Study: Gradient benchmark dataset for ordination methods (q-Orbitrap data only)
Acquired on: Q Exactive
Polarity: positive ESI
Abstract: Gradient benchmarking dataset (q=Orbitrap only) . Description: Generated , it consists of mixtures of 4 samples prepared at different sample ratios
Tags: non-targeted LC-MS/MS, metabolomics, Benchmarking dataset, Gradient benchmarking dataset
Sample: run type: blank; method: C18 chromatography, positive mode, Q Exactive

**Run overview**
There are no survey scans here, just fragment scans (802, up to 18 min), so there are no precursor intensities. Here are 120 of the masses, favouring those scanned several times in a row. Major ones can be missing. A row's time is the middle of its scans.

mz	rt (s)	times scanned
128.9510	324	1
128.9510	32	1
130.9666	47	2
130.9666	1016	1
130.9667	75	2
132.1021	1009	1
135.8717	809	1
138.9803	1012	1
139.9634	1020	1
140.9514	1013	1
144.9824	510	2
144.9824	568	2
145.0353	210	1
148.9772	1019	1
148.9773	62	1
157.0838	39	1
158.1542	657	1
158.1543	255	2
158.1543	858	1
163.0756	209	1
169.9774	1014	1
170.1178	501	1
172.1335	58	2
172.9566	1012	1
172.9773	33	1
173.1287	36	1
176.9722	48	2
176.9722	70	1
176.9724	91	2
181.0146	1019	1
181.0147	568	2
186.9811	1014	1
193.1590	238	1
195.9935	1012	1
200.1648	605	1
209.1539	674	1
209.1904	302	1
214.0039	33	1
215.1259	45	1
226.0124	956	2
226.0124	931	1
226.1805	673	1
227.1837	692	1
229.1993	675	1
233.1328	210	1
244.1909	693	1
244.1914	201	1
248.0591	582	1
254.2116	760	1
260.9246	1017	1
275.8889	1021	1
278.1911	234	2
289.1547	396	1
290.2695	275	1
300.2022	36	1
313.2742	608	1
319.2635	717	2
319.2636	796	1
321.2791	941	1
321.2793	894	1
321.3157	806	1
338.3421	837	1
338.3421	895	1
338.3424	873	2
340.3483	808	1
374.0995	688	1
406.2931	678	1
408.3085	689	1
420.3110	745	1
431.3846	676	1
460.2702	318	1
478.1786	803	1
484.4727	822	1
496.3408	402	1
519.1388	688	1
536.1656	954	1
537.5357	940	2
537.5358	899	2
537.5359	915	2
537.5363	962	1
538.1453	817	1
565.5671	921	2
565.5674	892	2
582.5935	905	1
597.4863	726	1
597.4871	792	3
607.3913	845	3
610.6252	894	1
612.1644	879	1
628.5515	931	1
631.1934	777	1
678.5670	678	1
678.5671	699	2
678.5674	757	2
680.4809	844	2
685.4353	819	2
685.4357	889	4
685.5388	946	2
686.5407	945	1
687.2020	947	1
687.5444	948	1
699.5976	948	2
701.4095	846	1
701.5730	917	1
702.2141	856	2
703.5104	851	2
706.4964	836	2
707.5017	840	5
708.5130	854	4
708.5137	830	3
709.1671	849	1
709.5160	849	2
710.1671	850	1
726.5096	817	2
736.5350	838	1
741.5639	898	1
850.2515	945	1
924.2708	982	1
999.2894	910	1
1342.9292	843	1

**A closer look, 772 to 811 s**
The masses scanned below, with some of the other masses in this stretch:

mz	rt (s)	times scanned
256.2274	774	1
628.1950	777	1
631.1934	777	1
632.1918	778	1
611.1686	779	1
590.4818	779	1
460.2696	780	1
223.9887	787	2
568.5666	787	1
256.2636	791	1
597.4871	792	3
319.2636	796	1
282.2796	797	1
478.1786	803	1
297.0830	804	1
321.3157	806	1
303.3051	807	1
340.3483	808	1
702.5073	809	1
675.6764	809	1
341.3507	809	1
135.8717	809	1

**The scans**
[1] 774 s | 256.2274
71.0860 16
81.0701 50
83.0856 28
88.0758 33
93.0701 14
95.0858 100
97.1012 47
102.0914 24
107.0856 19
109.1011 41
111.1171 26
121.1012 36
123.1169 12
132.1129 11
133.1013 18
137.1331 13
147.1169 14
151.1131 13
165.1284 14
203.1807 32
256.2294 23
The ion is C15H30NO2+.
Peaks:
256.2294: C15H30NO2+ precursor
137.1331: C10H17+ (C5H13NO2 lost)
133.1013: C10H13+
123.1169: C9H15+ (C6H15NO2 lost)
121.1012: C9H13+
111.1171: C8H15+ (C7H15NO2 lost)
109.1011: C8H13+ (C7H17NO2 lost)
107.0856: C8H11+
102.0914: C5H12NO+ (C10H18O lost)
97.1012: C7H13+ (C8H17NO2 lost)
95.0858: C7H11+ (C8H19NO2 lost)
93.0701: C7H9+
88.0758: C4H10NO+ (C11H20O lost)
83.0856: C6H11+ (C9H19NO2 lost)
81.0701: C6H9+ (C9H21NO2 lost)
71.0860: C5H11+ (C10H19NO2 lost)

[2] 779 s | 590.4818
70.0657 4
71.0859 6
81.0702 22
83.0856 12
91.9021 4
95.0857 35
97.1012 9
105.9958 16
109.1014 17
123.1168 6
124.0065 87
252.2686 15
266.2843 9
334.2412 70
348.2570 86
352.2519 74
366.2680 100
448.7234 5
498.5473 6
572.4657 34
Level 3: C33H67NO5S | [M+H]+ | CCCCCCCCCCCCCCCC(O)C(CS(=O)(=O)O)NC(=O)CCCCCCCCCCCCCC or isomer Chain isomers are possible.
Peaks:
366.2680: C18H40NO4S+
352.2519: C17H38NO4S+
348.2570: C18H38NO3S+
334.2412: C17H36NO3S+
252.2686: C17H34N+
124.0065: C2H6NO3S+
123.1168: C9H15+
109.1014: C8H13+
95.0857: C7H11+
81.0702: C6H9+

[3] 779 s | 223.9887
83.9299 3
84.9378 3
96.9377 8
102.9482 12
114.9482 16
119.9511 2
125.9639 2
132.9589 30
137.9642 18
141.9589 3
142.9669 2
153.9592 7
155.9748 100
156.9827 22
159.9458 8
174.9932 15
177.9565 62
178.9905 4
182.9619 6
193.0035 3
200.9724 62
Likely inorganic or metal-containing ion.

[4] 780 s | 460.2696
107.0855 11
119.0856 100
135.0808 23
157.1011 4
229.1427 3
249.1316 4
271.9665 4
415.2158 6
Fragments with one fitting formula: 135.0808 C9H11O+, 119.0856 C9H11+, 107.0855 C8H11+. Formula: undetermined. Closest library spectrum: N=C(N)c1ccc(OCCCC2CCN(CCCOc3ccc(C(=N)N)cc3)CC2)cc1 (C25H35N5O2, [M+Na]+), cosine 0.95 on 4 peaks; too weak to name it.

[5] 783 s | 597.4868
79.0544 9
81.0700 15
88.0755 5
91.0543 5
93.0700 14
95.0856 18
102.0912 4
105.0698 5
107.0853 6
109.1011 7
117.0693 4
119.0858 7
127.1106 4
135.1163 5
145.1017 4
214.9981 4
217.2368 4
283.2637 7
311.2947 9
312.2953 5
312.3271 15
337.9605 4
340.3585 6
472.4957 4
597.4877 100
Fragments with one fitting formula: 145.1017 C11H13+, 119.0858 C9H11+, 109.1011 C8H13+, 107.0853 C8H11+, 105.0698 C8H9+, 102.0912 C5H12NO+, 95.0856 C7H11+, 93.0700 C7H9+, 91.0543 C7H7+, 88.0755 C4H10NO+, 81.0700 C6H9+, 79.0544 C6H7+. Possible markers: 91.0543 (benzyl or tropylium). Formula: undetermined. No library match.

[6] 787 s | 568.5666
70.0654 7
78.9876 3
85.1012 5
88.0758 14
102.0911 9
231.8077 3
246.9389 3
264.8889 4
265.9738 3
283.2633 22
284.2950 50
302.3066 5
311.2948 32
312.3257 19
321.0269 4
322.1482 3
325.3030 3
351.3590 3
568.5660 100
The ion is C36H74NO3+.
Peaks:
568.5660: C36H74NO3+ precursor
312.3257: C20H42NO+
311.2948: C20H39O2+
302.3066: C18H40NO2+
284.2950: C18H38NO+
283.2633: C18H35O2+
85.1012: C6H13+

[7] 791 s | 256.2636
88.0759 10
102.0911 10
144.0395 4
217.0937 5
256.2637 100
[M+H]+ of C16H33NO; a weak lead is Palmitamide, CCCCCCCCCCCCCCCC(N)=O or something close to it.
Peaks:
256.2637: C16H34NO+ precursor
102.0911: C5H12NO+ (C11H22 lost)
88.0759: C4H10NO+ (C12H24 lost)
Possible structures for C16H33NO [M+H]+ (probability):
0.41 Palmitamide, CCCCCCCCCCCCCCCC(N)=O
0.59 something else

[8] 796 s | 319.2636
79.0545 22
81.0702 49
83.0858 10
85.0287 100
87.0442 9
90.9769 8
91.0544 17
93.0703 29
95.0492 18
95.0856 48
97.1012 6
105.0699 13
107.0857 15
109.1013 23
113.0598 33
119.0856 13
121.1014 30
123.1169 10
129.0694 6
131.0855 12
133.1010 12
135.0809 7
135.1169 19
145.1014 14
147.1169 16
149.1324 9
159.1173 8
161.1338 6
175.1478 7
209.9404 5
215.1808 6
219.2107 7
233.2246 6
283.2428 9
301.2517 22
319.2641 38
The ion is C21H35O2+.
Peaks:
319.2641: C21H35O2+ precursor
283.2428: C21H31+ (2 H2O lost)
219.2107: C16H27+ (C5H8O2 lost)
175.1478: C13H19+ (C8H16O2 lost)
159.1173: C12H15+ (C9H20O2 lost)
149.1324: C11H17+ (C10H18O2 lost)
147.1169: C11H15+ (C10H20O2 lost)
145.1014: C11H13+ (C10H22O2 lost)
135.1169: C10H15+ (C11H20O2 lost)
135.0809: C9H11O+ (C12H24O lost)
133.1010: C10H13+ (C11H22O2 lost)
131.0855: C10H11+ (C11H24O2 lost)
129.0694: C10H9+
123.1169: C9H15+ (C12H20O2 lost)
121.1014: C9H13+ (C12H22O2 lost)
119.0856: C9H11+
113.0598: C6H9O2+
109.1013: C8H13+
107.0857: C8H11+
105.0699: C8H9+
97.1012: C7H13+
95.0856: C7H11+
95.0492: C6H7O+
93.0703: C7H9+
91.0544: C7H7+
87.0442: C4H7O2+
85.0287: C4H5O2+
83.0858: C6H11+
81.0702: C6H9+
79.0545: C6H7+
Possible structures for C21H34O2 [M+H]+ (probability):
0.26 1-Hydroxy-2,5,12,15-heneicosatetraen-4-one, CCCCCC=CCC=CCCCCCC=CC(=O)C=CCO
0.05 henicosa-12,15,18-triene-2,4-dione, CCC=CCC=CCC=CCCCCCCCC(=O)CC(C)=O
0.69 something else

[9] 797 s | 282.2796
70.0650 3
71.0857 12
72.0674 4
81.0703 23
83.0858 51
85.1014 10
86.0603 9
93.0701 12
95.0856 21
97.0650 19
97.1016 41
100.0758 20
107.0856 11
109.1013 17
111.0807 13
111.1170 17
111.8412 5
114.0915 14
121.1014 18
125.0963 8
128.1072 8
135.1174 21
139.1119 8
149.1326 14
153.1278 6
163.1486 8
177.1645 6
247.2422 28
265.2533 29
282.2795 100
[M+H]+ of FA 18:1 amide, C18H35NO; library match, given at the level the spectrum supports.
Peaks:
282.2795: C18H36NO+ precursor
265.2533: C18H33O+ (NH3 lost)
247.2422: C18H31+ (H2O + NH3 lost)
153.1278: C10H17O+ (C8H19N lost)
149.1326: C11H17+
139.1119: C9H15O+ (C9H21N lost)
135.1174: C10H15+
128.1072: C7H14NO+ (C11H22 lost)
125.0963: C8H13O+ (C10H23N lost)
121.1014: C9H13+
114.0915: C6H12NO+ (C12H24 lost)
111.1170: C8H15+ (C10H21NO lost)
111.0807: C7H11O+ (C11H25N lost)
109.1013: C8H13+ (C10H23NO lost)
107.0856: C8H11+
100.0758: C5H10NO+ (C13H26 lost)
97.1016: C7H13+ (C11H23NO lost)
97.0650: C6H9O+ (C12H27N lost)
95.0856: C7H11+ (C11H25NO lost)
86.0603: C4H8NO+ (C14H28 lost)
85.1014: C6H13+ (C12H23NO lost)
83.0858: C6H11+ (C12H25NO lost)
81.0703: C6H9+
71.0857: C5H11+

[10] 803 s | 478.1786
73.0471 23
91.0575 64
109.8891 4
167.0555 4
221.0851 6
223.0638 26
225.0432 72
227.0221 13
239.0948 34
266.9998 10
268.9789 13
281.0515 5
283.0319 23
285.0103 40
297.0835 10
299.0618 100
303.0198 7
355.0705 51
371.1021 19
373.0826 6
Likely siloxane background ion.

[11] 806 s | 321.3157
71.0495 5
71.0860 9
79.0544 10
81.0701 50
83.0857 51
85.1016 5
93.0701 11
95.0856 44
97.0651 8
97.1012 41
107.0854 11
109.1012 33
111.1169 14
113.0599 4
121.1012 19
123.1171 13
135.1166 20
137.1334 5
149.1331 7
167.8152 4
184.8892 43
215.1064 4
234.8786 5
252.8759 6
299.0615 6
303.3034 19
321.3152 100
The ion is C22H41O+. Likely class: Fatty Acyls. Possibly formed in the source.
Peaks:
321.3152: C22H41O+ precursor
149.1331: C11H17+ (C11H24O lost)
137.1334: C10H17+ (C12H24O lost)
135.1166: C10H15+ (C12H26O lost)
123.1171: C9H15+ (C13H26O lost)
121.1012: C9H13+
111.1169: C8H15+
109.1012: C8H13+
107.0854: C8H11+
97.1012: C7H13+
97.0651: C6H9O+
95.0856: C7H11+
93.0701: C7H9+
85.1016: C6H13+
83.0857: C6H11+
81.0701: C6H9+
79.0544: C6H7+
71.0860: C5H11+
71.0495: C4H7O+

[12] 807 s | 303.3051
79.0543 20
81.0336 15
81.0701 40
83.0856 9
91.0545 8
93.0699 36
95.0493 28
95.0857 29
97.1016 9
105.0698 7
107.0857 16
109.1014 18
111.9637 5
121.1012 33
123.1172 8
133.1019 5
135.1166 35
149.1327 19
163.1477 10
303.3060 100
The ion is C22H39+.
Peaks:
303.3060: C22H39+ precursor
163.1477: C12H19+ (C10H20 lost)
149.1327: C11H17+ (C11H22 lost)
135.1166: C10H15+ (C12H24 lost)
133.1019: C10H13+ (C12H26 lost)
123.1172: C9H15+ (C13H24 lost)
121.1012: C9H13+ (C13H26 lost)
109.1014: C8H13+ (C14H26 lost)
107.0857: C8H11+ (C14H28 lost)
105.0698: C8H9+ (C14H30 lost)
97.1016: C7H13+
95.0857: C7H11+
93.0699: C7H9+
91.0545: C7H7+
83.0856: C6H11+
81.0701: C6H9+
79.0543: C6H7+

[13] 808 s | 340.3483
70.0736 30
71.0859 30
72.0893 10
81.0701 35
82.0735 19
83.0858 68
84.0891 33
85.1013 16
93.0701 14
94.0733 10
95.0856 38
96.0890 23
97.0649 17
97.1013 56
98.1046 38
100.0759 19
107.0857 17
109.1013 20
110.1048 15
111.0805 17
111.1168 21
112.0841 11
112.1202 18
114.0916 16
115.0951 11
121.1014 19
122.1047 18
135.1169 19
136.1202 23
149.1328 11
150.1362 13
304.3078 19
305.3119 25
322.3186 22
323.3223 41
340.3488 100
Mass differences fit NH3 to 323.3223, H2O + NH3 to 305.3119. Fragments with one fitting formula: 135.1169 C10H15+, 121.1014 C9H13+, 114.0916 C6H12NO+, 111.1168 C8H15+, 111.0805 C7H11O+, 109.1013 C8H13+, 107.0857 C8H11+, 100.0759 C5H10NO+, 97.1013 C7H13+, 97.0649 C6H9O+, 95.0856 C7H11+, 93.0701 C7H9+, 85.1013 C6H13+, 83.0858 C6H11+, 81.0701 C6H9+, 71.0859 C5H11+. Formula: undetermined. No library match.

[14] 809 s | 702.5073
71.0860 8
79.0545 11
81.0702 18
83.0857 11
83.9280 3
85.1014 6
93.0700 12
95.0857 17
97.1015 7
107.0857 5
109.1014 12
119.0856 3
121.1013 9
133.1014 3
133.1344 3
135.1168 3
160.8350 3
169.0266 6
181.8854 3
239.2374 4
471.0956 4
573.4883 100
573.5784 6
The ion is C38H73NO8P+.
Peaks:
573.4883: C37H65O4+
169.0266: C4H10O5P+
121.1013: C9H13+
109.1014: C8H13+
107.0857: C8H11+
97.1015: C7H13+
95.0857: C7H11+
93.0700: C7H9+
85.1014: C6H13+
83.0857: C6H11+
81.0702: C6H9+
79.0545: C6H7+
71.0860: C5H11+

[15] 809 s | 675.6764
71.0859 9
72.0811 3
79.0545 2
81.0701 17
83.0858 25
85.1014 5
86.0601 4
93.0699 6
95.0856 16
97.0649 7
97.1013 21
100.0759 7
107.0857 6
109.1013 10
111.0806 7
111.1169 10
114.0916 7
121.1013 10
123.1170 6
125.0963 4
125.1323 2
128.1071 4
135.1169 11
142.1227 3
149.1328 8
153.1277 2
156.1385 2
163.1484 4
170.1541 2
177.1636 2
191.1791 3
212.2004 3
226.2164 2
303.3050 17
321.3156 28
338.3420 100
The ion is C44H87N2O2+.
Peaks:
338.3420: C22H44NO+
321.3156: C22H41O+
303.3050: C22H39+
163.1484: C12H19+
149.1328: C11H17+
135.1169: C10H15+
125.0963: C8H13O+
123.1170: C9H15+
121.1013: C9H13+
114.0916: C6H12NO+
111.1169: C8H15+
111.0806: C7H11O+
109.1013: C8H13+
107.0857: C8H11+
100.0759: C5H10NO+
97.1013: C7H13+
97.0649: C6H9O+
95.0856: C7H11+
93.0699: C7H9+
85.1014: C6H13+
83.0858: C6H11+
81.0701: C6H9+
71.0859: C5H11+

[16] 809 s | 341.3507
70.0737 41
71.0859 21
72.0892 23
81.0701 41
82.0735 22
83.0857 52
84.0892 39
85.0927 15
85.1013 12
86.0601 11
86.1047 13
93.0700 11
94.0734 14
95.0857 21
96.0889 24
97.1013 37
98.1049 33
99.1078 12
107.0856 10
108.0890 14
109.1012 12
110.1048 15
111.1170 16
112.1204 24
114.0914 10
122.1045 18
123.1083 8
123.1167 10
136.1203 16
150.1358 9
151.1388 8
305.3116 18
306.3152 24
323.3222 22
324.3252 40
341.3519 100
Fragments with one fitting formula: 123.1167 C9H15+, 114.0914 C6H12NO+, 111.1170 C8H15+, 109.1012 C8H13+, 107.0856 C8H11+, 97.1013 C7H13+, 95.0857 C7H11+, 93.0700 C7H9+, 86.0601 C4H8NO+, 85.1013 C6H13+, 83.0857 C6H11+, 81.0701 C6H9+, 71.0859 C5H11+. Formula: undetermined. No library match.

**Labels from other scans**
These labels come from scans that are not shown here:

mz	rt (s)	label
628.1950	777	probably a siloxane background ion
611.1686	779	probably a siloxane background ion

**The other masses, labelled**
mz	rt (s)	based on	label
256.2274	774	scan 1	C15H30NO2+
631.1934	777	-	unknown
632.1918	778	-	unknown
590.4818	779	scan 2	tentatively CCCCCCCCCCCCCCCC(O)C(CS(=O)(=O)O)NC(=O)CCCCCCCCCCCCCC or an isomer, C33H67NO5S [M+H]+
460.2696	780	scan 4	unknown
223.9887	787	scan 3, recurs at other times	probably an inorganic or metal-containing ion (perhaps background, or a peak's tail)
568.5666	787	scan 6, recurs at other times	C36H74NO3+ (perhaps background, or a peak's tail)
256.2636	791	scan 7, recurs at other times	tentatively Palmitamide or an isomer, C16H33NO [M+H]+, usually a lab contaminant (perhaps background, or a peak's tail)
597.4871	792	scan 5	unknown
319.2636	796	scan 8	C21H35O2+
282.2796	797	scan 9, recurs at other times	putatively FA 18:1 amide, C18H35NO [M+H]+, usually a lab contaminant (perhaps background, or a peak's tail)
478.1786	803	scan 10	probably a siloxane background ion
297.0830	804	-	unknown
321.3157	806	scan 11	C22H41O+
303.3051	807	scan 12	C22H39+
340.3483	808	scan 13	unknown
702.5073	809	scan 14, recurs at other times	C38H73NO8P+ (perhaps background, or a peak's tail)
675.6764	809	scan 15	C44H87N2O2+
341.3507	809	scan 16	unknown
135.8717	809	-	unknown